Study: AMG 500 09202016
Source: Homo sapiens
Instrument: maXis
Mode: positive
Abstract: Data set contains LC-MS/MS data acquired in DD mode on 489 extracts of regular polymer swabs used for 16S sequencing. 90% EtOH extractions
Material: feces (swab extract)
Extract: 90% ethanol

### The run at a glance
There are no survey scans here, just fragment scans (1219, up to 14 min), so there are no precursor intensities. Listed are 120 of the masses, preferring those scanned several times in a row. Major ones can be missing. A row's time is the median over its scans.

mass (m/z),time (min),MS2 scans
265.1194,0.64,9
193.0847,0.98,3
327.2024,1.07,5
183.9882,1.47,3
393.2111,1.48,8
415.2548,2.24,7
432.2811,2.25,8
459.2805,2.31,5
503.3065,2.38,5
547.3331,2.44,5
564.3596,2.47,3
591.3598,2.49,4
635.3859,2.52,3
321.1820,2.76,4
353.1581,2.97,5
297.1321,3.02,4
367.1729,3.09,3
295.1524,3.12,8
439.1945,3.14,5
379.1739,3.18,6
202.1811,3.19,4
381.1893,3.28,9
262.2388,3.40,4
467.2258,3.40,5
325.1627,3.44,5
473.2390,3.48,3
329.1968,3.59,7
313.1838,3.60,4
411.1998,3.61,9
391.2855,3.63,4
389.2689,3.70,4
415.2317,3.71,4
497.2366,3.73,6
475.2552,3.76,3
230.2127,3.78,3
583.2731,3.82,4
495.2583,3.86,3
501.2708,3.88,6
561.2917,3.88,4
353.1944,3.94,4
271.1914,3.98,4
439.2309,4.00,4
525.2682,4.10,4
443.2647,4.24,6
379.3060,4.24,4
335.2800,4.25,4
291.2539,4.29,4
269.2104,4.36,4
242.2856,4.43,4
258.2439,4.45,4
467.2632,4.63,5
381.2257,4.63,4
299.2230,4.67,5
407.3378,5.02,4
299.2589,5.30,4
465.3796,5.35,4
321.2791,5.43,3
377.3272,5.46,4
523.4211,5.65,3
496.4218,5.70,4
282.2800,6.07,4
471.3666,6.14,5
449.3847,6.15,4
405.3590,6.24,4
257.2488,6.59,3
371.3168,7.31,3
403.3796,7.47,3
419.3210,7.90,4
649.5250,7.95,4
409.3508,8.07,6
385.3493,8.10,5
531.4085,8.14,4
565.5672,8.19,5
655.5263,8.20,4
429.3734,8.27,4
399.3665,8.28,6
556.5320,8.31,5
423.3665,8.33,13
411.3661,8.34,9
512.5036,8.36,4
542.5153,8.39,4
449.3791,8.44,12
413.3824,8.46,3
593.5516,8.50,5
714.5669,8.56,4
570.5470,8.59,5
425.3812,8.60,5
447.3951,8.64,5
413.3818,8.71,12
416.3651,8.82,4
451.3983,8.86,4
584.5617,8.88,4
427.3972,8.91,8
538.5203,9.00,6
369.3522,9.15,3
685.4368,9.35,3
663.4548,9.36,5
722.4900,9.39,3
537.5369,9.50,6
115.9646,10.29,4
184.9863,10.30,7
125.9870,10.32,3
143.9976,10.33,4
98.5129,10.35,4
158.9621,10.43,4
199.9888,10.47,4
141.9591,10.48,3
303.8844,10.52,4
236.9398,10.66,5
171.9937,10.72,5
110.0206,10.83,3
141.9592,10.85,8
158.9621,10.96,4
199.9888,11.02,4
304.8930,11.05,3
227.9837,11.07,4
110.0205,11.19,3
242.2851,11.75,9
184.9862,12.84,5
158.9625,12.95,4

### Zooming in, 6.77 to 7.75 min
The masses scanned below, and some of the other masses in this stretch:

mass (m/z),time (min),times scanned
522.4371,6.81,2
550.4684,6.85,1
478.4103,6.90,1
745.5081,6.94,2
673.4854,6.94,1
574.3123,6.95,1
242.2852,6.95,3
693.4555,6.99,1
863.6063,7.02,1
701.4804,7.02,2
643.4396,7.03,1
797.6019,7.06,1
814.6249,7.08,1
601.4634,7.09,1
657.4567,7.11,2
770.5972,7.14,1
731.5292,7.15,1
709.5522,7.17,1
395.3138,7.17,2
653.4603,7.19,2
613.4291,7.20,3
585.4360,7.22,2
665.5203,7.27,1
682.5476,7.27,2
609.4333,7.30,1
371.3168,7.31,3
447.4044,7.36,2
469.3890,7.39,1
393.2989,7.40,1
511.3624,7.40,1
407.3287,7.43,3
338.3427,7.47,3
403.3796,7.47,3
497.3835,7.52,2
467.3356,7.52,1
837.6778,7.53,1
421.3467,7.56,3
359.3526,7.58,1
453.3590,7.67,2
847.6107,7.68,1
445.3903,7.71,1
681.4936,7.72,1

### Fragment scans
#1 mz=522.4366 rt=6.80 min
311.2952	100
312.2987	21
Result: Composition C28H60NO7+; not identified further. Much of the strong signal is not assigned to this ion.

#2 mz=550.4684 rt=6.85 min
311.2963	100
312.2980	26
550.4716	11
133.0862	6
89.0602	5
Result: Ion formula probably C30H64NO7+. Much of the strong signal is not assigned to this ion.

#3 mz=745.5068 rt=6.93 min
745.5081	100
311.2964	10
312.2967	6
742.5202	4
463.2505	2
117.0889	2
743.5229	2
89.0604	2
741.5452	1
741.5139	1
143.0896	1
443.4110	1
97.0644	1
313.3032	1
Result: Ion formula probably C38H74NaO12+. This scan alone may not settle the call.

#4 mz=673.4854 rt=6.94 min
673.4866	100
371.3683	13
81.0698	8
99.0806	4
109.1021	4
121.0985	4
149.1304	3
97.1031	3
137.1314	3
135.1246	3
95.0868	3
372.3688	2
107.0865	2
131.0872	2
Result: By mass alone: 109.1021 C8H13+, 99.0806 C6H11O+, 81.0698 C6H9+. No confident formula. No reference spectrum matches.

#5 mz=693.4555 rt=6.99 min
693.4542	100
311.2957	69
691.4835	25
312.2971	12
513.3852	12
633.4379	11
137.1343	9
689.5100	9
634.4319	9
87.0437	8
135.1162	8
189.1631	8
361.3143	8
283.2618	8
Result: By mass alone: 135.1162 C10H15+, 87.0437 C4H7O2+. No confident formula. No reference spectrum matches.

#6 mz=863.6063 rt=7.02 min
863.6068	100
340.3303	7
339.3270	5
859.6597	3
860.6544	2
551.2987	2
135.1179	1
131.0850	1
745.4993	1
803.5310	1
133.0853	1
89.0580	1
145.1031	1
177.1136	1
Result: By mass alone: 131.0850 C10H11+. No confident formula. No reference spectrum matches.

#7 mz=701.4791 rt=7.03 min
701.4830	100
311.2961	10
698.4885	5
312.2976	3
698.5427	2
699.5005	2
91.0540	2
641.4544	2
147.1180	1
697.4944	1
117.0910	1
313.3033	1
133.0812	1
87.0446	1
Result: Ion formula probably C36H70NaO11+. This scan alone may not settle the call.

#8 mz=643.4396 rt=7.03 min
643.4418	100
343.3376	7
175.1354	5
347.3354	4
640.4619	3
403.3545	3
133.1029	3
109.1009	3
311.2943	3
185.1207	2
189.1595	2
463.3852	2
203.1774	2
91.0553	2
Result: Ion formula probably C33H64NaO10+. Another ion of the same compound would help confirm this.

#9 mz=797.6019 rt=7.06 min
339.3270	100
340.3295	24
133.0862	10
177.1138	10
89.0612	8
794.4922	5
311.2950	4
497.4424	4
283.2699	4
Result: Ion formula probably C42H85O13+. Another ion of the same compound would help confirm this.
Peak formulas, by exact mass: 339.3270: C22H43O2+; 311.2950: C20H39O2+; 133.0862: C6H13O3+

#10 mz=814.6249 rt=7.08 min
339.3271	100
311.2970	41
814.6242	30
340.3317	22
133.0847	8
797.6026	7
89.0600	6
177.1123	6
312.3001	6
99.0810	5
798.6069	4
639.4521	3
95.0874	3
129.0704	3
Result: C42H88NO13+; most likely C42H84O13 as [M+NH4]+. No structure assigned.
Candidates for C42H84O13 [M+NH4]+, with the chance of each: CCCCCCCCCCCCCCCCCCCC(=O)OCCOCCOCCOCCOCCOCCOCCOCCOCCOCCOCCO (in silico) 19%; something else 81%
Peak formulas, by exact mass: 814.6242: C42H88NO13+ precursor; 797.6026: C42H85O13+ (loss of NH3); 339.3271: C22H43O2+; 177.1123: C8H17O4+; 133.0847: C6H13O3+; 99.0810: C6H11O+; 89.0600: C4H9O2+

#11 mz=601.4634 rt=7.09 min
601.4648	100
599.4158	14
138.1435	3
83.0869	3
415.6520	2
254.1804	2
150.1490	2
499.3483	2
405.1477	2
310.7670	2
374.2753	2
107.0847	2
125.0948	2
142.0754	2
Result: Ion formula probably C32H66NaO8+. Another ion of the same compound would help confirm this.

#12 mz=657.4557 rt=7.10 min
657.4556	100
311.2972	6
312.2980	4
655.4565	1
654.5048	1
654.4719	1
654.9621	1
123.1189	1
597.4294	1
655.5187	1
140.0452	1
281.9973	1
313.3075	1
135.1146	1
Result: Ion formula probably C34H66NaO10+. This scan alone may not settle the call.

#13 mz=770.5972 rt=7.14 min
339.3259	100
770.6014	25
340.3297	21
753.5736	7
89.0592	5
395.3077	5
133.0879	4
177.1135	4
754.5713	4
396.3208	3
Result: C40H84NO12+; most likely C40H80O12 as [M+NH4]+. No structure assigned.
Candidates for C40H80O12 [M+NH4]+, with the chance of each: CCCCCCCCCCCCCCCCCCCC(=O)OCCOCCOCCOCCOCCOCCOCCOCCOCCOCCO (in silico) 14%; CCCCCCCCC=CCCCCCCCCOCCOCCOCCOCCOCCOCCOCCOCCOCCOCCOCCO (in silico) 3%; something else 83%
Peak formulas, by exact mass: 770.6014: C40H84NO12+ precursor; 753.5736: C40H81O12+ (loss of NH3); 339.3259: C22H43O2+; 89.0592: C4H9O2+

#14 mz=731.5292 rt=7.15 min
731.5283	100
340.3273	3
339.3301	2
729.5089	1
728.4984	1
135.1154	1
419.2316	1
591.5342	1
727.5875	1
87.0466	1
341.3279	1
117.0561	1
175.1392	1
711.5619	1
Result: Ion formula probably C38H76NaO11+. Another ion of the same compound would help confirm this.

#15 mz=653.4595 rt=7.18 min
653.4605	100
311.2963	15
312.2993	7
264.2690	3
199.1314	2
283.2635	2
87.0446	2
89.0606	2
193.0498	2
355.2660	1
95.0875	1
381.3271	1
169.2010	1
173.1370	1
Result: By mass alone: 89.0606 C4H9O2+, 87.0446 C4H7O2+. No confident formula. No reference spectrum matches.

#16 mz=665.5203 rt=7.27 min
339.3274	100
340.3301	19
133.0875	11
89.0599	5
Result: Ion formula probably C36H73O10+. Another ion of the same compound would help confirm this.
Peak formulas, by exact mass: 339.3274: C22H43O2+

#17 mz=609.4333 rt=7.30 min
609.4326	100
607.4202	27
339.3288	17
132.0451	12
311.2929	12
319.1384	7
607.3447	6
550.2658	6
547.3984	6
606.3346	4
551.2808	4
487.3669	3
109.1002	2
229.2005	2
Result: No confident formula. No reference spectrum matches.

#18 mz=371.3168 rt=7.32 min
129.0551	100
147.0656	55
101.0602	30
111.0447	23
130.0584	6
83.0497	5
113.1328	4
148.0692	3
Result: Neutral formula C22H42O4 ([M+H]+); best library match Di(2-ethylhexyl) adipate, SMILES CCCCC(CC)COC(=O)CCCCC(=O)OCC(CC)CCCC. Belongs to Fatty Acyls.
Peak formulas, by exact mass: 147.0656: C6H11O4+; 129.0551: C6H9O3+; 111.0447: C6H7O2+; 101.0602: C5H9O2+

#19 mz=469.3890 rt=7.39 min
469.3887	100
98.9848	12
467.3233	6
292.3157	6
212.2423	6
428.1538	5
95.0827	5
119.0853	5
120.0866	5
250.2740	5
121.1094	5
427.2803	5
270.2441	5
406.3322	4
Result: By mass alone: 119.0853 C9H11+. No confident formula. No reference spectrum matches.

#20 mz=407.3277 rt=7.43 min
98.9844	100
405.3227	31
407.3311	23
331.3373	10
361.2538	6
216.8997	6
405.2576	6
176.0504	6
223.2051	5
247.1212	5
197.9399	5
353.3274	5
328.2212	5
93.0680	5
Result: Ion formula probably C22H48O4P+. Likely class: Organic phosphoric acids and derivatives.
Peak formulas, by exact mass: 407.3311: C22H48O4P+ precursor; 223.2051: C15H27O+; 98.9844: H4O4P+

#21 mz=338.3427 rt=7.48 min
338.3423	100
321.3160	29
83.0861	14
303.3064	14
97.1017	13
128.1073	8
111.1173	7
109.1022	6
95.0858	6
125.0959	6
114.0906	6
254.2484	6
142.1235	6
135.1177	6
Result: Lipid FA 22:1 amide (C22H43NO, [M+H]+), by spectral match. The chain is known only by its carbons and double bonds. (fatty acid amide).
Peak formulas, by exact mass: 338.3423: C22H44NO+ precursor; 321.3160: C22H41O+ (loss of NH3); 254.2484: C16H32NO+ (loss of C6H12); 142.1235: C8H16NO+ (loss of C14H28); 135.1177: C10H15+; 128.1073: C7H14NO+; 125.0959: C8H13O+; 114.0906: C6H12NO+; 111.1173: C8H15+; 97.1017: C7H13+; 95.0858: C7H11+; 83.0861: C6H11+

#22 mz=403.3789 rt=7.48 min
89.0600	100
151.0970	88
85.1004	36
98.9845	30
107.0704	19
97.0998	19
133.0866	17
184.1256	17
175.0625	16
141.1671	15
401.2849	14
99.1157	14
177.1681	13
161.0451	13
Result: C24H51O4+; most likely C24H50O4 as [M+H]+. No structure assigned. Likely class: Organooxygen compounds.
Candidates for C24H50O4 [M+H]+, with the chance of each: 2-[2-(2-octadecoxyethoxy)ethoxy]ethanol, CCCCCCCCCCCCCCCCCCOCCOCCOCCO 38%; 1-[2-(2-hydroxyethoxy)ethoxy]icosan-2-ol, CCCCCCCCCCCCCCCCCCC(O)COCCOCCO 3%; something else 59%
Peak formulas, by exact mass: 151.0970: C6H15O4+; 107.0704: C4H11O3+; 99.1157: C7H15+; 85.1004: C6H13+

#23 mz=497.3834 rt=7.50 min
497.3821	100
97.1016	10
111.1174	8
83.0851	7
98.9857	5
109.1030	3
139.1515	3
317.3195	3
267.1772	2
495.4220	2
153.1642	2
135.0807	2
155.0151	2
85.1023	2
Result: Ion formula probably C29H53O6+.

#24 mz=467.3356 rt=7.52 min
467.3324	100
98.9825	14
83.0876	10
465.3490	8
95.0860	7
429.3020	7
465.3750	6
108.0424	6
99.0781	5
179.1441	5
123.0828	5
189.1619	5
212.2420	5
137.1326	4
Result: By mass alone: 137.1326 C10H17+, 95.0860 C7H11+. No confident formula. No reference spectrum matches.

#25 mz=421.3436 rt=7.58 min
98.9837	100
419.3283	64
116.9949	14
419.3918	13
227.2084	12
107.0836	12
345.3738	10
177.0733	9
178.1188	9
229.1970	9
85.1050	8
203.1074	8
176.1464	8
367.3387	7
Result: Ion formula probably C23H50O4P+.

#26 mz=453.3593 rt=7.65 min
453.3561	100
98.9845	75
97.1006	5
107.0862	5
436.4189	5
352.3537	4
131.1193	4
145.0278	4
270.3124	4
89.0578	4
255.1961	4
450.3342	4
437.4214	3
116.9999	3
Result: By mass alone: 107.0862 C8H11+, 97.1006 C7H13+. No confident formula. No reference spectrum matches.

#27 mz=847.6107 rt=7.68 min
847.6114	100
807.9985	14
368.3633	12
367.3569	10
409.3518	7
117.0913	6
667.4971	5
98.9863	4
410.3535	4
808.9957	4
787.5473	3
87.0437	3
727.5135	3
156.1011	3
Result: By mass alone: 117.0913 C6H13O2+, 87.0437 C4H7O2+. No confident formula. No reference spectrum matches.

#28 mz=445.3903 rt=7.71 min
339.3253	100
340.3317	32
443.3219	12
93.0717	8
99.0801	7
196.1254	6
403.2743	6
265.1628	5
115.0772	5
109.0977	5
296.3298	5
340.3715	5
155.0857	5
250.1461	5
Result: Ion formula probably C26H53O5+. This scan alone may not settle the call.
Candidates for C26H52O5 [M+H]+, with the chance of each: 2-[2-(2-hydroxyethoxy)ethoxy]ethyl icosanoate, CCCCCCCCCCCCCCCCCCCC(=O)OCCOCCOCCO 22%; 2-[2-(2-hydroxyethoxy)ethoxy]ethyl 2,2-dihexyloctanoate, CCCCCCC(CCCCCC)(CCCCCC)C(=O)OCCOCCOCCO 5%; something else 73%
Peak formulas, by exact mass: 339.3253: C22H43O2+ (loss of C4H10O3); 99.0801: C6H11O+

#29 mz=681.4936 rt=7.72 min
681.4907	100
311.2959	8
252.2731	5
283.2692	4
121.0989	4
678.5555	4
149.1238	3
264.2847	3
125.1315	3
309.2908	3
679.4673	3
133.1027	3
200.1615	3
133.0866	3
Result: By mass alone: 133.0866 C6H13O3+, 125.1315 C9H17+. No confident formula. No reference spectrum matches.

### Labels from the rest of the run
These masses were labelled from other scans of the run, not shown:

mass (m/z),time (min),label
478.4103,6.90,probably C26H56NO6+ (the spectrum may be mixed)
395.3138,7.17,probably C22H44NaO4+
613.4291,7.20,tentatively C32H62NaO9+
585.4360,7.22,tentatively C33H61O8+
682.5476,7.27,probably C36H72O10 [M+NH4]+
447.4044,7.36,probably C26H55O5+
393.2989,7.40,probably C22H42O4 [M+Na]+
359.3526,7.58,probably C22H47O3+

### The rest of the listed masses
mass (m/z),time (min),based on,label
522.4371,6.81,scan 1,probably C28H60NO7+ (the spectrum may be mixed)
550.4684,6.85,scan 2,tentatively C30H64NO7+ (the spectrum may be mixed)
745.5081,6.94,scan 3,tentatively C38H74NaO12+
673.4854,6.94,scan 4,no label
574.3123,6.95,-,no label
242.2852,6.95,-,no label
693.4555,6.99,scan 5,no label
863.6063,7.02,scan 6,no label
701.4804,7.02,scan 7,tentatively C36H70NaO11+
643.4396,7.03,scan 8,tentatively C33H64NaO10+
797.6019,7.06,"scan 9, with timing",probably [M+H]+ of the molecule that gives 814.6249 (C42H84O13)
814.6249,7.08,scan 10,probably C42H84O13 [M+NH4]+
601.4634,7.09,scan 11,tentatively C32H66NaO8+
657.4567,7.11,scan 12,tentatively C34H66NaO10+
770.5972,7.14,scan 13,probably C40H80O12 [M+NH4]+
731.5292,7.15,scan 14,tentatively C38H76NaO11+
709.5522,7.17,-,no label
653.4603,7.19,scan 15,no label
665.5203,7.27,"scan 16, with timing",probably [M+H]+ of the molecule that gives 682.5476 (C36H72O10)
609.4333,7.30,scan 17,no label
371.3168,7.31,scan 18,"putatively Di(2-ethylhexyl) adipate, C22H42O4 [M+H]+, usually a lab contaminant"
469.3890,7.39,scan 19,no label
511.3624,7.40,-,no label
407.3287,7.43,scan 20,tentatively C22H48O4P+
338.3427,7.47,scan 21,"putatively FA 22:1 amide, C22H43NO [M+H]+, usually a lab contaminant"
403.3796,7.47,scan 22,probably C24H50O4 [M+H]+
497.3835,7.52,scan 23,tentatively C29H53O6+
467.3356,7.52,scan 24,no label
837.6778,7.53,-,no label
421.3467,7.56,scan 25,tentatively C23H50O4P+
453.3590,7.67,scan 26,no label
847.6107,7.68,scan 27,no label
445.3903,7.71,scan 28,tentatively C26H53O5+
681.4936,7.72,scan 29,no label

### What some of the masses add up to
- At 7.08 min, 2 masses probably come from one molecule, C42H84O13: 814.6249 [M+NH4]+ and 797.6019 [M+H]+.
- At 7.27 min, 2 masses probably come from one molecule, C36H72O10: 682.5476 [M+NH4]+ and 665.5203 [M+H]+.